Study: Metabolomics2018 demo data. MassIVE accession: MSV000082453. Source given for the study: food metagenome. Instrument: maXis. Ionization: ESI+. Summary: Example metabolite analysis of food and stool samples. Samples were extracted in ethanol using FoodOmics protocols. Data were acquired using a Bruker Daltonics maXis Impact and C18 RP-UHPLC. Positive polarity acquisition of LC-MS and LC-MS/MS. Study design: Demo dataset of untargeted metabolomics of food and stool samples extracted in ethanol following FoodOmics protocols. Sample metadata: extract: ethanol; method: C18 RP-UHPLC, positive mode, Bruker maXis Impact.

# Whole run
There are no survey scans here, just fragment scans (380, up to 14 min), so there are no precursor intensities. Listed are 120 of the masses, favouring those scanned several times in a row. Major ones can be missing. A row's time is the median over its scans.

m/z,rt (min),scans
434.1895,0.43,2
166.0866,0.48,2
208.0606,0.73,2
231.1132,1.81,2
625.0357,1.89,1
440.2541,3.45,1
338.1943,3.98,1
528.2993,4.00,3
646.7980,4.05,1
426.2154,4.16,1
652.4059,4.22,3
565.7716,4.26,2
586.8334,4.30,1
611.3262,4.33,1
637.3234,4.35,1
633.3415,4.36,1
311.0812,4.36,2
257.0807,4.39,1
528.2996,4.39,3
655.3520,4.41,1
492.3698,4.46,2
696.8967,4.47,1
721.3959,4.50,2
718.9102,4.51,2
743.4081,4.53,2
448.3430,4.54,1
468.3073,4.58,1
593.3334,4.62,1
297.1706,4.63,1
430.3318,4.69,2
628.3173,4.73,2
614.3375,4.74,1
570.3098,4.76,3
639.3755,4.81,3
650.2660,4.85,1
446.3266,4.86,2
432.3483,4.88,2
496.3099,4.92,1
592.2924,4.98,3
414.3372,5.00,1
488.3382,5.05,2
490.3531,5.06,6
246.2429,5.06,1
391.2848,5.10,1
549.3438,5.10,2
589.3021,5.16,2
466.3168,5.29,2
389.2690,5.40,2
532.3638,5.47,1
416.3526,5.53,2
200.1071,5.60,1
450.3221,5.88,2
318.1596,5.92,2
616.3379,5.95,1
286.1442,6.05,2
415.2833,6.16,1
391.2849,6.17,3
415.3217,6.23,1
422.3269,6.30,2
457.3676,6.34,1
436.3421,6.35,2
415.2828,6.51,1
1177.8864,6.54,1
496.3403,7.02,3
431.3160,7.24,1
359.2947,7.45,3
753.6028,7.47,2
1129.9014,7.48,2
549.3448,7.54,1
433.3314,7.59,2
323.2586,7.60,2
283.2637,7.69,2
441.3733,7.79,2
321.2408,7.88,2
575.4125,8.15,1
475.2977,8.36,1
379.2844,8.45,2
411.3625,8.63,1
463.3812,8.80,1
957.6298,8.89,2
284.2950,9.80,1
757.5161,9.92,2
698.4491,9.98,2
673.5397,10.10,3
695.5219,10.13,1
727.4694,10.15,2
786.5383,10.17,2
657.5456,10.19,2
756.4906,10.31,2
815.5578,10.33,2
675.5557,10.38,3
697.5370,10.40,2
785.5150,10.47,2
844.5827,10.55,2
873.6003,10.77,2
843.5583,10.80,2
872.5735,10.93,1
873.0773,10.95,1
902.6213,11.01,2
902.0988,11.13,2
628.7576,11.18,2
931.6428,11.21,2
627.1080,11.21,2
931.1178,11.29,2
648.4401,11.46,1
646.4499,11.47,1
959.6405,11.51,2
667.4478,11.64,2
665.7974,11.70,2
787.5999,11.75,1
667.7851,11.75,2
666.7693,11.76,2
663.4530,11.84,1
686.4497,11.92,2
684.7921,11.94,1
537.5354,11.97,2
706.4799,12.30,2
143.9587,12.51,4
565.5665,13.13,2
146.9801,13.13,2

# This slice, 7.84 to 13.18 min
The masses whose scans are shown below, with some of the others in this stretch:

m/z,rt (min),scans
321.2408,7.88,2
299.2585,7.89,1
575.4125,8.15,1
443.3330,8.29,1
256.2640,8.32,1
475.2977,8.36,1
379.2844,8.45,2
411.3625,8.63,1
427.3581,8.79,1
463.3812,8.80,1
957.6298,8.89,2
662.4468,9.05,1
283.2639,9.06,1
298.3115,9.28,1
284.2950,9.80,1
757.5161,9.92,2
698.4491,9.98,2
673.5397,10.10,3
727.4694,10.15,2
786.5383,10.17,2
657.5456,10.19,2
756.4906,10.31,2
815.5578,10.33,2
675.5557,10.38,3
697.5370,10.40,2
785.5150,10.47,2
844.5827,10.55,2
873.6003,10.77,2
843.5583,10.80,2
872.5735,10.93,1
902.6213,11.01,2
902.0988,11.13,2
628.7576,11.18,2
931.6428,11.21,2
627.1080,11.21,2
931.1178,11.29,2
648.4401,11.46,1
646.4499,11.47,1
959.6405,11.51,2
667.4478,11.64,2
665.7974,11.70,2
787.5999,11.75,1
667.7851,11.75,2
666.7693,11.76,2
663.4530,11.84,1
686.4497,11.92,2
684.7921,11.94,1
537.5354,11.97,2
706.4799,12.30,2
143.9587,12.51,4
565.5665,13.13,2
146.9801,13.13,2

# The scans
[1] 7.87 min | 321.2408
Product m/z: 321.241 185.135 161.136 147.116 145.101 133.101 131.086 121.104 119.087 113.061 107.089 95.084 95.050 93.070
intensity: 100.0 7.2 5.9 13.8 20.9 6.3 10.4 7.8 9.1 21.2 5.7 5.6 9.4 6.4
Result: Tentatively 10-Oxooctadecanoic acid, CCCCCCCCC(=O)CCCCCCCCC(=O)O (C18H34O3, [M+Na]+). Class: Fatty Acyls. This ion alone may not settle the call.
Assigned peaks: 93.070 = C7H9+; 113.061 = C6H9O2+; 131.086 = C10H11+; 133.101 = C10H13+; 145.101 = C11H13+; 321.241 = C18H34NaO3+ (precursor)

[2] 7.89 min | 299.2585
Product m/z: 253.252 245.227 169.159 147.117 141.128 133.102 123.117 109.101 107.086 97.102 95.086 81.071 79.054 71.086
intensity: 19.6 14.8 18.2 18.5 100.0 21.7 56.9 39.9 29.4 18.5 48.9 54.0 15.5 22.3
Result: Elutes with scan 1, and together they fit one molecule, C18H34O3, as [M+Na]+ there and [M+H]+ here. Tentatively 10-Oxooctadecanoic acid, CCCCCCCCC(=O)CCCCCCCCC(=O)O (C18H34O3, [M+H]+). Class: Fatty Acyls.
Assigned peaks: 71.086 = C5H11+; 79.054 = C6H7+; 81.071 = C6H9+; 95.086 = C7H11+; 97.102 = C7H13+; 107.086 = C8H11+; 109.101 = C8H13+; 123.117 = C9H15+; 133.102 = C10H13+; 141.128 = C9H17O+; 147.117 = C11H15+; 169.159 = C11H21O+; 245.227 = C18H29+ (loss of 3 H2O); 253.252 = C17H33O+ (loss of CH2O2)
Structure candidates for C18H34O3 [M+H]+, most likely first: 10-Oxooctadecanoic acid, CCCCCCCCC(=O)CCCCCCCCC(=O)O (65%); something else (35%)

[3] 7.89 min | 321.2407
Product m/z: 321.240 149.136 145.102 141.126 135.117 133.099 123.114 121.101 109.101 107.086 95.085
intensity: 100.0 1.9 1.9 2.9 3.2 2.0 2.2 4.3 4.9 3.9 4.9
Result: Ion C18H34NaO3+, likely [M+Na]+ of C18H34O3; structure open.
Assigned peaks: 107.086 = C8H11+; 109.101 = C8H13+; 121.101 = C9H13+; 135.117 = C10H15+; 145.102 = C11H13+; 321.240 = C18H34NaO3+ (precursor)
Structure candidates for C18H34O3 [M+Na]+, most likely first: FA 18:1+1O, CCCCCCCCC1OC1CCCCCCCC(=O)O (30%); rosaprostol, CCCCCCC1CCC(O)C1CCCCCCC(=O)O (7%); something else (63%)

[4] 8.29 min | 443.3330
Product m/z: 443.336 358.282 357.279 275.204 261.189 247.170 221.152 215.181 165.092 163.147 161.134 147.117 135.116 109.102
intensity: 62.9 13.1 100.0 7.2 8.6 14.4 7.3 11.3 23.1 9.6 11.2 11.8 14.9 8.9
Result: Small ions: 147.117 C11H15+.

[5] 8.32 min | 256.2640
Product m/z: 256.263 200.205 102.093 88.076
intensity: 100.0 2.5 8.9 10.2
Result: Ion C16H34NO+, likely [M+H]+ of C16H33NO; structure open.

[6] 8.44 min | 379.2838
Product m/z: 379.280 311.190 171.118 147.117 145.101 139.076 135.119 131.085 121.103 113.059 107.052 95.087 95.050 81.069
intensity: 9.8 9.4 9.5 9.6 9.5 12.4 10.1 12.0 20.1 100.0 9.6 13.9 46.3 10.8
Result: Tentative composition C23H39O4+.
Assigned peaks: 81.069 = C6H9+; 95.050 = C6H7O+; 113.059 = C6H9O2+; 131.085 = C10H11+; 139.076 = C8H11O2+; 145.101 = C11H13+; 147.117 = C11H15+; 171.118 = C13H15+
Structure candidates for C23H38O4 [M+H]+, most likely first: Persenone A, CCCCCC=CCC=CCCCCCC=CC(=O)CC(O)COC(C)=O (49%); something else (51%)

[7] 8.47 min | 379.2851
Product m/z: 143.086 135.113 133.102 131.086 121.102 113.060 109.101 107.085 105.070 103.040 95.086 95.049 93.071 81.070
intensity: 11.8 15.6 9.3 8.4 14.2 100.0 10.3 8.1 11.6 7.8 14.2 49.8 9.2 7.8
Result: Ion C23H39O4+, likely [M+H]+ of C23H38O4; structure open.
Assigned peaks: 81.070 = C6H9+; 93.071 = C7H9+; 95.049 = C6H7O+; 95.086 = C7H11+; 103.040 = C4H7O3+; 105.070 = C8H9+; 107.085 = C8H11+; 109.101 = C8H13+; 113.060 = C6H9O2+; 121.102 = C9H13+; 131.086 = C10H11+; 133.102 = C10H13+; 143.086 = C11H11+
Structure candidates for C23H38O4 [M+H]+, most likely first: Persenone A, CCCCCC=CCC=CCCCCCC=CC(=O)CC(O)COC(C)=O (49%); something else (51%)

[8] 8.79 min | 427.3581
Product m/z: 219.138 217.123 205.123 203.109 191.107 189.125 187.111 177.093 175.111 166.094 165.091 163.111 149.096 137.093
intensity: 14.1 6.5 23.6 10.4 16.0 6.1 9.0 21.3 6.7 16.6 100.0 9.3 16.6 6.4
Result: Tentative formulas, best first: C29H47O2+, score 0.45. Small ions: 149.096 C10H13O+.

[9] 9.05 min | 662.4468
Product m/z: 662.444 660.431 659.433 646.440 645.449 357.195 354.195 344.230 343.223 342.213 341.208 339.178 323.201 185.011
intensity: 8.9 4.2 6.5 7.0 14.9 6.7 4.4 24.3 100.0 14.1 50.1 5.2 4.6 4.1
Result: No confident match or formula.

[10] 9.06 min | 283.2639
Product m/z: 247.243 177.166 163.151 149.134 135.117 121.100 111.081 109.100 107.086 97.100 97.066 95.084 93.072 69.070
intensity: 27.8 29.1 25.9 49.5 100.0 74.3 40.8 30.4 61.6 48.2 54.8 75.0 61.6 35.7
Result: Ion C18H35O2+, likely [M+H]+ of C18H34O2; structure open. This scan alone may not settle the call.
Assigned peaks: 69.070 = C5H9+; 97.066 = C6H9O+; 107.086 = C8H11+; 109.100 = C8H13+; 111.081 = C7H11O+; 135.117 = C10H15+; 149.134 = C11H17+; 247.243 = C18H31+ (loss of 2 H2O)

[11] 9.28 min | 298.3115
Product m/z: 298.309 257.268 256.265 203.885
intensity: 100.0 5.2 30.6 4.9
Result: Tentative composition C19H40NO+.

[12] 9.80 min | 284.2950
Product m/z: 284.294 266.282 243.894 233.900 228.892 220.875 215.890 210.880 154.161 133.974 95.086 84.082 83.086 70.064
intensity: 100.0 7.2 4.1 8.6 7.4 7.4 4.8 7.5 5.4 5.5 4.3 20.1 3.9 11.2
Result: Tentative composition C18H38NO+.

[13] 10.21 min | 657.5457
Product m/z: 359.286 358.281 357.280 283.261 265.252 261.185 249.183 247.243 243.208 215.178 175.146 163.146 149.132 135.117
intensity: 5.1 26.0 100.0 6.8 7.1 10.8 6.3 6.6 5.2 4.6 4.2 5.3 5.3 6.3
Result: Tentative composition C42H73O5+. This ion alone may not settle the call.
Assigned peaks: 135.117 = C10H15+; 149.132 = C11H17+; 247.243 = C18H31+; 261.185 = C17H25O2+; 357.280 = C24H37O2+

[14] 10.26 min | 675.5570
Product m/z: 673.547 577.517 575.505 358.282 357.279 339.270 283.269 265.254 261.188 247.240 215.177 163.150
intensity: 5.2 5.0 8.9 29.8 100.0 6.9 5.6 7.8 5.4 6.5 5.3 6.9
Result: Ion C42H75O6+, likely [M+H]+ of C42H74O6; structure open. Class: Steroids and steroid derivatives.
Assigned peaks: 357.279 = C24H37O2+; 575.505 = C37H67O4+
Structure candidates for C42H74O6 [M+H]+, most likely first: CCCCCCC(O)CCCCCCCCCCC(=O)OC1CCC2(C)C(CCC3C2CC(O)C2(C)C(C(C)CCC(=O)O)CCC32)C1 (in silico) (8%); CCCCCCC(O)CCCCCCCCCCC(=O)OC1CCC2(C)C(C1)CC(O)C1C2CCC2(C)C(C(C)CCC(=O)O)CCC12 (in silico) (6%); something else (86%)

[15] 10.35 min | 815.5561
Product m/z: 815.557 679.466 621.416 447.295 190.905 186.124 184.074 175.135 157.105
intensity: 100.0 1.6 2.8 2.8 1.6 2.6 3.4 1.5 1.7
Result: Tentative composition C43H80N2O10P+.
Assigned peaks: 184.074 = C5H15NO4P+; 621.416 = C35H60NO6P+•; 679.466 = C34H68N2O9P+; 815.557 = C43H80N2O10P+ (precursor)

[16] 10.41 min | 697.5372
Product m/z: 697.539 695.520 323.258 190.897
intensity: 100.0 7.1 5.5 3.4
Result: Appears at about the same time as scan 14, and together they fit one molecule, C42H74O6, as [M+H]+ there and [M+Na]+ here. So this ion is probably C42H74NaO6+.

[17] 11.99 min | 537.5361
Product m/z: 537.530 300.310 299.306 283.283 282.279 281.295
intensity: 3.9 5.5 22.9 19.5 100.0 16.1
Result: [M+H]+ of C34H68N2O2; a weak lead is N-[2-(hexadecanoylamino)ethyl]hexadecanamide, CCCCCCCCCCCCCCCC(=O)NCCNC(=O)CCCCCCCCCCCCCCC or something close to it. Class: Fatty Acyls.
Assigned peaks: 281.295 = C18H37N2+; 282.279 = C18H36NO+; 299.306 = C18H39N2O+; 537.530 = C34H69N2O2+ (precursor)

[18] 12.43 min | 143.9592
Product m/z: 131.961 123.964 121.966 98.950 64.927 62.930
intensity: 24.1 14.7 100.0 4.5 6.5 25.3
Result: Reads as inorganic or metal-containing ion.

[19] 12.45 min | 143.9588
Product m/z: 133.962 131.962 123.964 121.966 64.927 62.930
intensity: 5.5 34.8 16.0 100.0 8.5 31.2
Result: Reads as inorganic or metal-containing ion.

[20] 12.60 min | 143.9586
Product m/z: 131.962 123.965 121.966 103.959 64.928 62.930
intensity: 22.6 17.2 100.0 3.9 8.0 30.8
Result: Reads as inorganic or metal-containing ion.

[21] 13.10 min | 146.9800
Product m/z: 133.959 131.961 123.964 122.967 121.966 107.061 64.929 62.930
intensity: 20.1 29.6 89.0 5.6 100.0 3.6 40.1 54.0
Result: Reads as inorganic or metal-containing ion.

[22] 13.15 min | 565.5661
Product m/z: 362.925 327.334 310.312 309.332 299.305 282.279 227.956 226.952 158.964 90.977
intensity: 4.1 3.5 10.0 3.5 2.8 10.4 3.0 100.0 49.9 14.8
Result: Tentative composition C36H73N2O2+. Much of the strong signal is not assigned to this ion.

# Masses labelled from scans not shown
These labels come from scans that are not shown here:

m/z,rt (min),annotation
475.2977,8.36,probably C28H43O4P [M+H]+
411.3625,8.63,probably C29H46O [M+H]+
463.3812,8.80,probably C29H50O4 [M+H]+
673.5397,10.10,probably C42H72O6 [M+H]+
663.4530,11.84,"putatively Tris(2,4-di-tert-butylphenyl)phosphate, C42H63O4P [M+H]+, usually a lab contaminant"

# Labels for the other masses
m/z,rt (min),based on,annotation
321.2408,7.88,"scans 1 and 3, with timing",probably [M+Na]+ of the molecule that gives 299.2585 (tentatively 10-Oxooctadecanoic acid)
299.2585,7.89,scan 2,"tentatively 10-Oxooctadecanoic acid, C18H34O3 [M+H]+"
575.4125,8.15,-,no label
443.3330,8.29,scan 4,no label
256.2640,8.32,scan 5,probably C16H33NO [M+H]+
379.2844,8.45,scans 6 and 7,probably C23H38O4 [M+H]+
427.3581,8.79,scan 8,no label
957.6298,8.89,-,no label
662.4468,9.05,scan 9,no label
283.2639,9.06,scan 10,probably C18H34O2 [M+H]+
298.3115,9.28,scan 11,tentatively C19H40NO+
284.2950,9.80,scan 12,tentatively C18H38NO+
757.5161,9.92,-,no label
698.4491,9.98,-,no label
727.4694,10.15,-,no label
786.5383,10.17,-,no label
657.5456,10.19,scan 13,tentatively C42H73O5+
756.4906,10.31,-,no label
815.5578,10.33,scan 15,tentatively C43H80N2O10P+
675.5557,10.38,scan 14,probably C42H74O6 [M+H]+
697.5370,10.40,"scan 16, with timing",probably [M+Na]+ of the molecule that gives 675.5557 (C42H74O6)
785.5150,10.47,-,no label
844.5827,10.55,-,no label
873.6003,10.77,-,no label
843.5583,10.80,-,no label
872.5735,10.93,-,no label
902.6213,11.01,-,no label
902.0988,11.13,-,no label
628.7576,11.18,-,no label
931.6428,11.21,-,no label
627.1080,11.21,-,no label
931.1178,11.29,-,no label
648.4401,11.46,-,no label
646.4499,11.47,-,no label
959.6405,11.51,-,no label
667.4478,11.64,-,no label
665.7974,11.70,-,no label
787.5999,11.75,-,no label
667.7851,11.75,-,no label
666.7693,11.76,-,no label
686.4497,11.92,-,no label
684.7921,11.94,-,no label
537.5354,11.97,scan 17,"tentatively N-[2-(hexadecanoylamino)ethyl]hexadecanamide or an isomer, C34H68N2O2 [M+H]+, usually a lab contaminant"
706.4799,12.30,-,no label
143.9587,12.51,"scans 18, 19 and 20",probably an inorganic or metal-containing ion
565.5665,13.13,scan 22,tentatively C36H73N2O2+ (the spectrum may be mixed)
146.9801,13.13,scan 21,probably an inorganic or metal-containing ion

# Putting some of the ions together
- At 7.89 min, 2 masses probably come from one molecule, tentatively 10-Oxooctadecanoic acid (C18H34O3): 299.2585 [M+H]+ and 321.2408 [M+Na]+.
- At 10.38 min, 2 masses probably come from one molecule, C42H74O6: 675.5557 [M+H]+ and 697.5370 [M+Na]+.